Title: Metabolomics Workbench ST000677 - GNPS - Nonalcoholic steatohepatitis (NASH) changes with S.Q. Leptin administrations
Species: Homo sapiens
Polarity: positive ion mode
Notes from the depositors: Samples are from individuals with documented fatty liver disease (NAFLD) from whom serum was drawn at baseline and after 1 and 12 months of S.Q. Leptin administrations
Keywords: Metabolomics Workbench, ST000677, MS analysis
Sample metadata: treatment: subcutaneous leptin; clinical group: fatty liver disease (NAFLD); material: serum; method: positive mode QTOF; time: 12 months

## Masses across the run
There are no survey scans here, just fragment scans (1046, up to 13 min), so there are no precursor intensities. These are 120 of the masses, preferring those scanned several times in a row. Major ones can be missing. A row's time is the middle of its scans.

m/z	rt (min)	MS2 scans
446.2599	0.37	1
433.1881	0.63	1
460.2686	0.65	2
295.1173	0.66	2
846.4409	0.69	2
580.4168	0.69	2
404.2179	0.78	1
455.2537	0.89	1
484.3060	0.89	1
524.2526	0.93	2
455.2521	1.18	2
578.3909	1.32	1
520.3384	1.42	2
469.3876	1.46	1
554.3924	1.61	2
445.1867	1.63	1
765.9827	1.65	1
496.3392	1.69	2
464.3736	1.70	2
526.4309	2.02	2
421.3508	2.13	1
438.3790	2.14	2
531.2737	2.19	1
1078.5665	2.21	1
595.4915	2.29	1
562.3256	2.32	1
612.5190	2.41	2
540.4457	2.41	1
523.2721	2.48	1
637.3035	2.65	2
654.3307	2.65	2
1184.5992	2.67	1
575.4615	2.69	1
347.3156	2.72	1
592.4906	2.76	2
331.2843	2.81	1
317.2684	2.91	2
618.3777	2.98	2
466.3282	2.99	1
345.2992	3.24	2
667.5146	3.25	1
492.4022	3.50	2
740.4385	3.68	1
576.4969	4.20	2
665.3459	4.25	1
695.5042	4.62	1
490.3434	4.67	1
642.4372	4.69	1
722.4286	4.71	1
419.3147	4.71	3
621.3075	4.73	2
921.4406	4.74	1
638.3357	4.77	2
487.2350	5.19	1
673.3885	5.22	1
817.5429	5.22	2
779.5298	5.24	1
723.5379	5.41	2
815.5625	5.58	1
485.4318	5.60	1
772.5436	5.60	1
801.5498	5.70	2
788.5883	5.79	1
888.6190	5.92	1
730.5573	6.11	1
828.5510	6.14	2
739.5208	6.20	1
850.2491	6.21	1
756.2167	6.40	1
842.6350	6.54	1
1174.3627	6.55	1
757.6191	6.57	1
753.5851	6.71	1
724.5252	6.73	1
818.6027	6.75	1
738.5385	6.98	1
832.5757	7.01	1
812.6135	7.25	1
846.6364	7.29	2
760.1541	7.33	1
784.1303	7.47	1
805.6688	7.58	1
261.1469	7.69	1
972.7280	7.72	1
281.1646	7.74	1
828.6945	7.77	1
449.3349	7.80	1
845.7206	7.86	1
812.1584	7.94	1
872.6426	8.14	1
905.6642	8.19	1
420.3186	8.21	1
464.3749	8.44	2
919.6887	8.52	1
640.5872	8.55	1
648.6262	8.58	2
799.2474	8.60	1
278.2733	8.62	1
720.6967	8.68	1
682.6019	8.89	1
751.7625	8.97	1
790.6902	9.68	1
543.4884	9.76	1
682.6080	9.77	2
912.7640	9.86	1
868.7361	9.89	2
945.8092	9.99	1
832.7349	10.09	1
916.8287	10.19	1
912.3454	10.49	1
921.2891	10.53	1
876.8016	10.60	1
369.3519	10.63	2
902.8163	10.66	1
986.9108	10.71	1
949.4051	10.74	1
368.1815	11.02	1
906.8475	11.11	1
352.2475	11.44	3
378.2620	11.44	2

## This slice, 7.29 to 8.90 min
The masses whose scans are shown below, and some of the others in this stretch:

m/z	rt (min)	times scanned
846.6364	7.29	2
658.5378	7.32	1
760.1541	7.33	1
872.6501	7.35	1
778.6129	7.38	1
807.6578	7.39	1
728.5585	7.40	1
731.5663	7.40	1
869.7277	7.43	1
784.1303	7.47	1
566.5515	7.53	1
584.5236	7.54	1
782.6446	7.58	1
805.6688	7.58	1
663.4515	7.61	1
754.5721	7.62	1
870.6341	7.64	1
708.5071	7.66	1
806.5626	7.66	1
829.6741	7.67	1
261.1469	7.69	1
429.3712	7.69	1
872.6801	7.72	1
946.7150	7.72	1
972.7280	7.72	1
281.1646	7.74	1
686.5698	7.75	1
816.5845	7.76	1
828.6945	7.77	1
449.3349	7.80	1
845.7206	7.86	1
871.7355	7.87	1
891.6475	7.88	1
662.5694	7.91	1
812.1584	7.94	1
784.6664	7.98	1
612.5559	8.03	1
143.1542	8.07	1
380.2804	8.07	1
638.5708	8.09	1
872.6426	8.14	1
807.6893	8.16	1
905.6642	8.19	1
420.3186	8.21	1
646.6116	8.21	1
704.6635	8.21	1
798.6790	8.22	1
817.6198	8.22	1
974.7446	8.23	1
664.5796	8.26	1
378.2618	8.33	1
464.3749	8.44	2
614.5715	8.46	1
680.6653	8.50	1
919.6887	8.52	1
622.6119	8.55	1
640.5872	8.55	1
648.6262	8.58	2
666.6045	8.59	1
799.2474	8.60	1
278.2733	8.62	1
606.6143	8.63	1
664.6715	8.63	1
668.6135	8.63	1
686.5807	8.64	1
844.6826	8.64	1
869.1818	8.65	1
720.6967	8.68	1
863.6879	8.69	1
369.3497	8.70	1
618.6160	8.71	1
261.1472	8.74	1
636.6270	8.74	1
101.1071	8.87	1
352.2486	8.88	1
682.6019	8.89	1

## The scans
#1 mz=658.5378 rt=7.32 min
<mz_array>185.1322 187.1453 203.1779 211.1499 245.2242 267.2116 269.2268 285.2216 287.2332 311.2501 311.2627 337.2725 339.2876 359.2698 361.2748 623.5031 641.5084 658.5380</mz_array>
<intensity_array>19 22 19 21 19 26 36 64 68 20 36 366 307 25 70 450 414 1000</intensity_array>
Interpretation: Lipid: DG 38:6 (C41H68O5, [M+NH4]+).
Assigned peaks:
658.5380 = C41H72NO5+ (precursor)
641.5084 = C41H69O5+
623.5031 = C41H67O4+
361.2748 = C23H37O3+
339.2876 = C21H39O3+
337.2725 = C21H37O3+
285.2216 = C20H29O+
269.2268 = C20H29+
267.2116 = C20H27+
203.1779 = C15H23+
185.1322 = C14H17+

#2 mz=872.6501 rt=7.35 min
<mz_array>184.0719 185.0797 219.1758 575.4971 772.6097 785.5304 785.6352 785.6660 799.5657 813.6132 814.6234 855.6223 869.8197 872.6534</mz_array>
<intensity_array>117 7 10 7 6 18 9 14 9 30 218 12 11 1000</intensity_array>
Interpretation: Lipid: PC O-44:8 (C52H90NO7P, [M+H]+).
Assigned peaks:
872.6534 = C52H91NO7P+ (precursor)
855.6223 = C52H88O7P+
814.6234 = C50H87O6P+•
813.6132 = C50H86O6P+
184.0719 = C5H15NO4P+

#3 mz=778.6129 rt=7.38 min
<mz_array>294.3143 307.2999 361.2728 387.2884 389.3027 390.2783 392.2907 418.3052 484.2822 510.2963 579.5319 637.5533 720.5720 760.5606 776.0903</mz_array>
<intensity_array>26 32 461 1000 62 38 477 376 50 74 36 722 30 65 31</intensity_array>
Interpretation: Tentatively the lipid HexCer 38:1;O2 (C44H85NO8, [M+Na]+). Another ion of the same compound would help confirm this.

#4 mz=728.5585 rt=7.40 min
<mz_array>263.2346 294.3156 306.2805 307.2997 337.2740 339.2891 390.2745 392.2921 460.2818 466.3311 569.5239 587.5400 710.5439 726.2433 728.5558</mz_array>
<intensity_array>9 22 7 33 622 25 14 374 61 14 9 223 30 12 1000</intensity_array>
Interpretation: Tentatively the lipid PE O-36:3 (C41H78NO7P, [M+H]+).
Assigned peaks:
728.5558 = C41H79NO7P+ (precursor)
710.5439 = C41H77NO6P+
587.5400 = C39H71O3+
460.2818 = C23H43NO6P+
339.2891 = C21H39O3+
337.2740 = C21H37O3+
307.2997 = C21H39O+

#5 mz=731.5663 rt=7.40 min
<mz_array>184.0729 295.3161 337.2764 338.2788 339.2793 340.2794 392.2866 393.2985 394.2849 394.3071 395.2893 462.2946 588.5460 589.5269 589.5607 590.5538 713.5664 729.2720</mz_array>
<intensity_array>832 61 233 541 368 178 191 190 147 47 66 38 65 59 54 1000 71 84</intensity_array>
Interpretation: Ion formula probably C40H80N2O7P+.
Assigned peaks:
588.5460 = C35H75NO3P+
393.2985 = C24H41O4+
184.0729 = C5H15NO4P+

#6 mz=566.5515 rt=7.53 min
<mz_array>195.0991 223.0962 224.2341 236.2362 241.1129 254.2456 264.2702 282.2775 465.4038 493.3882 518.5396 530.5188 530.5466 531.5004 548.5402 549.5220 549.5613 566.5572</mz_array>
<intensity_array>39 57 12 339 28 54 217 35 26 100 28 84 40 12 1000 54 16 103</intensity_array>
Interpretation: Formula candidates: C36H72NO3+ 0.92. Top candidate: [M+H]+ of C36H71NO3. Under C36H72NO3+: fragment formulas: 549.5220 C36H69O3+, 548.5402 C36H70NO2+, 236.2362 C16H30N+. Precursor loses H2O to 548.5402.

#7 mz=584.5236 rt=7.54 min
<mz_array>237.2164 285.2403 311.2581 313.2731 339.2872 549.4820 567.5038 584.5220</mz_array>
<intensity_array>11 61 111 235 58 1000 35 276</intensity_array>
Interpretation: Level 3: DG 32:1 | C35H66O5 | [M+NH4]+.
Assigned peaks:
584.5220 = C35H70NO5+ (precursor)
339.2872 = C21H39O3+
313.2731 = C19H37O3+
311.2581 = C19H35O3+
285.2403 = C17H33O3+

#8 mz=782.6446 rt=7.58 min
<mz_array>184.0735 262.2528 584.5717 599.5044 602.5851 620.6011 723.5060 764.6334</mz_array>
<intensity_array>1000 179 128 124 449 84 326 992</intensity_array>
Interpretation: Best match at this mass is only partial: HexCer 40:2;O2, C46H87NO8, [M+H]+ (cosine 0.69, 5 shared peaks). Precursor loses H2O to 764.6334, C6H12O6 to 602.5851.

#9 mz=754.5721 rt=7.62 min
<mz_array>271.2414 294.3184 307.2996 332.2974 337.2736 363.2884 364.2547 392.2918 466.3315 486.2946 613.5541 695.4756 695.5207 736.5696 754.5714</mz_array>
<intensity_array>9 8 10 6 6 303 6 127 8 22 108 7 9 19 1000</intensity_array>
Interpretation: Tentatively the lipid PE O-38:4 (C43H80NO7P, [M+H]+).
Assigned peaks:
754.5714 = C43H81NO7P+ (precursor)
613.5541 = C41H73O3+
486.2946 = C25H45NO6P+
363.2884 = C23H39O3+

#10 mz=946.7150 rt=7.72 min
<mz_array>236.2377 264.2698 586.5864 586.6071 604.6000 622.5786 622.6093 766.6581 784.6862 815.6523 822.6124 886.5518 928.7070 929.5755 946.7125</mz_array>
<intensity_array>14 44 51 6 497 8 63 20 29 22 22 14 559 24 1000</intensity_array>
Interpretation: C52H100NO13+; most likely C52H99NO13 as [M+H]+. No structure assigned. Likely class: Sphingolipids.
Assigned peaks:
946.7125 = C52H100NO13+ (precursor)
928.7070 = C52H98NO12+
622.6093 = C40H80NO3+
604.6000 = C40H78NO2+
264.2698 = C18H34N+

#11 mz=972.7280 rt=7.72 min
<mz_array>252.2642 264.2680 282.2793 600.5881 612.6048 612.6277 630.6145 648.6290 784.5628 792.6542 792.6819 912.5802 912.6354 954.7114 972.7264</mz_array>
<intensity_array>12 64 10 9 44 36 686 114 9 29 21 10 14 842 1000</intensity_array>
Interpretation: C54H101NO13, seen as [M+H]+: Hex2Cer 18:1;O2/24:1. Belongs to dihexosylceramide.
Assigned peaks:
972.7264 = C54H102NO13+ (precursor)
648.6290 = C42H82NO3+
630.6145 = C42H80NO2+
612.6048 = C42H78NO+
282.2793 = C18H36NO+
264.2680 = C18H34N+

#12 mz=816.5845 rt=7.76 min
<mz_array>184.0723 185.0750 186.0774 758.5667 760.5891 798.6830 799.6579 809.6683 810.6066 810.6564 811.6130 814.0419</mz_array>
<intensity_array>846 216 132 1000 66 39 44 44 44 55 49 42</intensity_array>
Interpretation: ether phosphatidylcholine; PC O-40:8; C48H82NO7P; [M+H]+.
Assigned peaks:
184.0723 = C5H15NO4P+

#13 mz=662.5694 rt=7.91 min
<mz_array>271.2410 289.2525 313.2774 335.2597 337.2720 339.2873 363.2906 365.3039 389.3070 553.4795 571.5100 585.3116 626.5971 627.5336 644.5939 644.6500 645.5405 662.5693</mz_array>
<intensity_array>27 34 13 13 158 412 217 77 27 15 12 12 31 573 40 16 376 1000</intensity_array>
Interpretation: [M+NH4]+ of DG 38:4, C41H72O5 (rule-based lipid annotation).
Assigned peaks:
662.5693 = C41H76NO5+ (precursor)
645.5405 = C41H73O5+
627.5336 = C41H71O4+
389.3070 = C25H41O3+
365.3039 = C23H41O3+
363.2906 = C23H39O3+
339.2873 = C21H39O3+
337.2720 = C21H37O3+
289.2525 = C20H33O+
271.2410 = C20H31+

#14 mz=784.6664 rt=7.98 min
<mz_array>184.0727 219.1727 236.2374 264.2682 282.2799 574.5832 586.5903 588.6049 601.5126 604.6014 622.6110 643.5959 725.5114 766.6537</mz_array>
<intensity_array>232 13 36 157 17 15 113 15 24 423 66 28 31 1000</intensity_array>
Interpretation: C46H90NO8+; most likely C46H89NO8 as [M+H]+. No structure assigned. Likely class: Sphingolipids.
Assigned peaks:
766.6537 = C46H88NO7+
622.6110 = C40H80NO3+
604.6014 = C40H78NO2+
586.5903 = C40H76NO+
264.2682 = C18H34N+

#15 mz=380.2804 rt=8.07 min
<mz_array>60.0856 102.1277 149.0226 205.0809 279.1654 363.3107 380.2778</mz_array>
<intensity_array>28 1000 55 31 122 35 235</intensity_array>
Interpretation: Formula candidates: C22H38NO4+ 0.31. By mass alone: 102.1277 C6H16N+.

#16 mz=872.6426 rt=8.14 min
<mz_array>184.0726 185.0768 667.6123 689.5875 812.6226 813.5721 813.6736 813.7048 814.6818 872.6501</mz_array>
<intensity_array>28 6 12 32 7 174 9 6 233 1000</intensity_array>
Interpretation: Ion formula C50H92NNaO7P+; adduct and structure open. Likely class: Glycerophospholipids.
Assigned peaks:
872.6501 = C50H92NNaO7P+ (precursor)
813.5721 = C47H83NaO7P+

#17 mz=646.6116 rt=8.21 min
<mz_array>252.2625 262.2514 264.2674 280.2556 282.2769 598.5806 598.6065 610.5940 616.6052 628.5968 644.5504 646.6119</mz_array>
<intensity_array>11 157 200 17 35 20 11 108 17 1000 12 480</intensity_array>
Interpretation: Ion formula C42H80NO3+; adduct and structure open.

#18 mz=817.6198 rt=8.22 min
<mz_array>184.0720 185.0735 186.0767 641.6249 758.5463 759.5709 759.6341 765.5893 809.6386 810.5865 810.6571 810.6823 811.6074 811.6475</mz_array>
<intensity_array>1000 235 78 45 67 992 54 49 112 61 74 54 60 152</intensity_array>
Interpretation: C48H86N2O6P+; most likely C48H85N2O6P as [M+H]+. No structure assigned.
Assigned peaks:
765.5893 = C44H82N2O6P+
759.5709 = C46H80O6P+
758.5463 = C45H77NO6P+
641.6249 = C44H81O2+
184.0720 = C5H15NO4P+

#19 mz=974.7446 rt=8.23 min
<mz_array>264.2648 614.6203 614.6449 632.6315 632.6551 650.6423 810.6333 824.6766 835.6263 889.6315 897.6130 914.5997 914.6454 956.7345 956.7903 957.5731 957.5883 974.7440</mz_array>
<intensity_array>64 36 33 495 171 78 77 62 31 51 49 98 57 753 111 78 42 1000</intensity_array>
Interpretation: Lipid Hex2Cer 42:1;O2 (C54H103NO13, [M+H]+); chains and positions are not fixed.
Assigned peaks:
974.7440 = C54H104NO13+ (precursor)
956.7345 = C54H102NO12+
810.6333 = C43H88NO12+
650.6423 = C42H84NO3+
632.6315 = C42H82NO2+
614.6203 = C42H80NO+

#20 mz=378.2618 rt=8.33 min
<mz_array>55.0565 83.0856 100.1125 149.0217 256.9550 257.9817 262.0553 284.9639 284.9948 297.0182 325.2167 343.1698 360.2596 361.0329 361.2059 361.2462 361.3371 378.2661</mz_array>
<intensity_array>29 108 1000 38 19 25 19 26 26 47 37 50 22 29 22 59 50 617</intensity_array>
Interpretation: C22H36NO4+; most likely C22H35NO4 as [M+H]+. No structure assigned. This scan alone may not settle the call.
Assigned peaks:
378.2661 = C22H36NO4+ (precursor)
100.1125 = C6H14N+
83.0856 = C6H11+
Structure candidates for C22H35NO4 [M+H]+, most likely first:
CCCCCCCCOC(=O)c1ccccc1C(=O)OCCN(CC)CC 0.12
something else 0.88

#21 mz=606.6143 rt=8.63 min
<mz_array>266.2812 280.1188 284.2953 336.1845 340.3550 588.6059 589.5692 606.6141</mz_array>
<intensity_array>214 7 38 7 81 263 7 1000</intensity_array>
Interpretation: Ion formula C40H80NO2+; adduct and structure open.
Assigned peaks:
606.6141 = C40H80NO2+ (precursor)
588.6059 = C40H78NO+
340.3550 = C22H46NO+
284.2953 = C18H38NO+
Structure candidates for C40H79NO2 [M+H]+, most likely first:
N-[(E,2S,3R)-3-hydroxyoctadec-4-en-2-yl]docosanamide, CCCCCCCCCCCCCC=CC(O)C(C)NC(=O)CCCCCCCCCCCCCCCCCCCCC 0.43
CCCCCCCCCCCCCC=CC(O)CCNC(=O)CCCCCCCCCCCCCCCCCCCCC (in silico) 0.03
CCCCCCCCCCCCCC=CCC(CO)NC(=O)CCCCCCCCCCCCCCCCCCCCC (in silico) 0.03
something else 0.51

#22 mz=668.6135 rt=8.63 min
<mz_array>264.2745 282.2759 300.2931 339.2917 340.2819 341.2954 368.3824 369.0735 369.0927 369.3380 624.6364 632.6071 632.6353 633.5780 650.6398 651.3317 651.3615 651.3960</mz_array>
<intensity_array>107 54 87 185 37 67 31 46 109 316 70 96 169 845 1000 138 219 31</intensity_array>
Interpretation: DG 18:1_20:0, C41H78O5, [M+NH4]+; diacylglycerol by its class-specific fragments.
Assigned peaks:
633.5780 = C41H77O4+
369.3380 = C23H45O3+
339.2917 = C24H37N+•

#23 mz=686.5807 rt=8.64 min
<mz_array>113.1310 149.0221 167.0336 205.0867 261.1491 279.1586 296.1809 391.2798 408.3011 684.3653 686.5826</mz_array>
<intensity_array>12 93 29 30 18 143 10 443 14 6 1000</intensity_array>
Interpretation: Ion formula probably C42H81KNO3+. Another ion of the same compound would help confirm this.

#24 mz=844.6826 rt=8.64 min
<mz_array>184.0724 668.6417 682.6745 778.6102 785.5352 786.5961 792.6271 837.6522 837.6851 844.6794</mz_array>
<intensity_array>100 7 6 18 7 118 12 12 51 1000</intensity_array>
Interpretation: C48H95NO8P+; most likely C48H94NO8P as [M+H]+. No structure assigned.
Assigned peaks:
844.6794 = C48H95NO8P+ (precursor)
792.6271 = C47H87NO6P+
786.5961 = C44H85NO8P+
778.6102 = C46H85NO6P+
184.0724 = C5H15NO4P+

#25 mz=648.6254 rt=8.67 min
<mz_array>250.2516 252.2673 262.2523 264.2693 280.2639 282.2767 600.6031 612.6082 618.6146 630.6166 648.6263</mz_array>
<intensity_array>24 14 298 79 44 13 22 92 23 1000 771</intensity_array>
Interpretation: C42H82NO3+; most likely C42H81NO3 as [M+H]+. No structure assigned. Likely class: Sphingolipids.
Assigned peaks:
648.6263 = C42H82NO3+ (precursor)
630.6166 = C42H80NO2+
612.6082 = C42H78NO+
280.2639 = C18H34NO+
264.2693 = C18H34N+
262.2523 = C18H32N+

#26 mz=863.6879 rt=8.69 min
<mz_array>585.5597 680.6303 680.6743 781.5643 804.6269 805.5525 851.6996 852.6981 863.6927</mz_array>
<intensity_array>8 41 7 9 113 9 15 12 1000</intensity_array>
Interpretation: C49H97N2NaO6P+; most likely C49H97N2O6P as [M+Na]+. No structure assigned. Likely class: Sphingolipids.
Assigned peaks:
863.6927 = C49H97N2NaO6P+ (precursor)
804.6269 = C46H88NNaO6P+
680.6743 = C47H86NO+

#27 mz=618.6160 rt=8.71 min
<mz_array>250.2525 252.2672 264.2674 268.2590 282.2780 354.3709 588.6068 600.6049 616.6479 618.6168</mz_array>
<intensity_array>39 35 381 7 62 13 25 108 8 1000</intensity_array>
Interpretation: Ion formula C41H80NO2+; adduct and structure open. Likely class: Sphingolipids.
Assigned peaks:
618.6168 = C41H80NO2+ (precursor)
600.6049 = C41H78NO+
588.6068 = C40H78NO+
282.2780 = C18H36NO+
264.2674 = C18H34N+
252.2672 = C17H34N+
250.2525 = C17H32N+

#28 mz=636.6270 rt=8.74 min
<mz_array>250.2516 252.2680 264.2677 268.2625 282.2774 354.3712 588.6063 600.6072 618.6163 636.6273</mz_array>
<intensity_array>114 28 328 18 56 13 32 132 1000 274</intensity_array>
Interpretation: Level 3: Cer 41:1;O2 | C41H81NO3 | [M+H]+.
Assigned peaks:
636.6273 = C41H82NO3+ (precursor)
618.6163 = C41H80NO2+
600.6072 = C41H78NO+
282.2774 = C18H36NO+
264.2677 = C18H34N+
250.2516 = C17H32N+

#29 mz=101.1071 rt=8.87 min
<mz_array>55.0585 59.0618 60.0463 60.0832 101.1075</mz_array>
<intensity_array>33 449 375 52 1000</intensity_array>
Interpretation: C5H13N2+; most likely C5H12N2 as [M+H]+. No structure assigned.

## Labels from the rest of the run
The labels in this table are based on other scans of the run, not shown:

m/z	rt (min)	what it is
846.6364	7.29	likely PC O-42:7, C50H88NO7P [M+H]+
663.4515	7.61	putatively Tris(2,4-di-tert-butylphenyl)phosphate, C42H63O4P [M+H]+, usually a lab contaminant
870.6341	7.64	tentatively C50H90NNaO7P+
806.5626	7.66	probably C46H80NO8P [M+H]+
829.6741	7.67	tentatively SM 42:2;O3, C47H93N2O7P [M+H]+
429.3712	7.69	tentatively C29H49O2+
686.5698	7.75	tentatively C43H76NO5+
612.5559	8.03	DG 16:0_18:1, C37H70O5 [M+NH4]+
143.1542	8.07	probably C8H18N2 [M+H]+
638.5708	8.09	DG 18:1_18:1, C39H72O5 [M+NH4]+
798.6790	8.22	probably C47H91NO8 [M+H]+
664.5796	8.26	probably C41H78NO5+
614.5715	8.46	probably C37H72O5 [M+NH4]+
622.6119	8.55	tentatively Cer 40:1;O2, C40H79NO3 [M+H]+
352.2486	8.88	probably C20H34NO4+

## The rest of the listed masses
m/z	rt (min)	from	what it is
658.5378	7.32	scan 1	DG 38:6, C41H68O5 [M+NH4]+
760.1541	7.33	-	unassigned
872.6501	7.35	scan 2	PC O-44:8, C52H90NO7P [M+H]+
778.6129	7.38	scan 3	tentatively HexCer 38:1;O2, C44H85NO8 [M+Na]+
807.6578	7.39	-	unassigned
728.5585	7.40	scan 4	tentatively PE O-36:3, C41H78NO7P [M+H]+
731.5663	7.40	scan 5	tentatively C40H80N2O7P+
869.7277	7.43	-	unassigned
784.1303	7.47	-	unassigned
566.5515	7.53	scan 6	unassigned
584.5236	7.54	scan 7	DG 32:1, C35H66O5 [M+NH4]+
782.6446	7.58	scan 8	unassigned
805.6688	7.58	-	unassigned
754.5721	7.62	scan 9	tentatively PE O-38:4, C43H80NO7P [M+H]+
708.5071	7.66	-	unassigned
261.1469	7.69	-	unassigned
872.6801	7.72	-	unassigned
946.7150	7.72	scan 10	probably C52H99NO13 [M+H]+
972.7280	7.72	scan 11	putatively Hex2Cer 18:1;O2/24:1, C54H101NO13 [M+H]+
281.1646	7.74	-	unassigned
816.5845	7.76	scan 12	PC O-40:8, C48H82NO7P [M+H]+
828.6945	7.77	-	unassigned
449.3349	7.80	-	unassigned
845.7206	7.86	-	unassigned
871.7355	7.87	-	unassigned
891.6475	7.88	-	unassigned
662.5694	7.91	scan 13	DG 38:4, C41H72O5 [M+NH4]+
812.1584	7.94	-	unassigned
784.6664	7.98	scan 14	probably C46H89NO8 [M+H]+
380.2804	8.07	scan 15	unassigned
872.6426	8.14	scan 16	C50H92NNaO7P+
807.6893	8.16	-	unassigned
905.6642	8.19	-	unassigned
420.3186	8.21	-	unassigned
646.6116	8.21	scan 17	probably C42H80NO3+
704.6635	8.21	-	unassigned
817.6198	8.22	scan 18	probably C48H85N2O6P [M+H]+
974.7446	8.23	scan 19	Hex2Cer 42:1;O2, C54H103NO13 [M+H]+
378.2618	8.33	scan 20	probably C22H35NO4 [M+H]+
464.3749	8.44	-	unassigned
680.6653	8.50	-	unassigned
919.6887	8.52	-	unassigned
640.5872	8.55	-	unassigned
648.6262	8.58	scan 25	probably C42H81NO3 [M+H]+
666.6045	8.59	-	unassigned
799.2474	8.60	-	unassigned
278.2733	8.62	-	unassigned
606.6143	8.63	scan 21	C40H80NO2+
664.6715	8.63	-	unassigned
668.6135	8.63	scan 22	DG 18:1_20:0, C41H78O5 [M+NH4]+
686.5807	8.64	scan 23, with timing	probably [M+K]+ of the molecule that gives 648.6262 (C42H81NO3)
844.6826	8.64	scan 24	probably C48H94NO8P [M+H]+
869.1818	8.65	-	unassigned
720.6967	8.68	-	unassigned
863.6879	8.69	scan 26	probably C49H97N2O6P [M+Na]+
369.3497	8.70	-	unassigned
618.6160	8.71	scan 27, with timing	probably [M+H-H2O]+ of the molecule that gives 636.6270 (Cer 41:1;O2)
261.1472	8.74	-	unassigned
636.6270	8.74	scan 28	Cer 41:1;O2, C41H81NO3 [M+H]+
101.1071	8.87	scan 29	probably C5H12N2 [M+H]+
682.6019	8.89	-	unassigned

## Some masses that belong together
- At 8.58 min, 2 masses probably come from one molecule, C42H81NO3: 648.6262 [M+H]+ and 686.5807 [M+K]+.
- At 8.74 min, 2 masses probably come from one molecule, Cer 41:1;O2 (C41H81NO3): 636.6270 [M+H]+ and 618.6160 [M+H-H2O]+.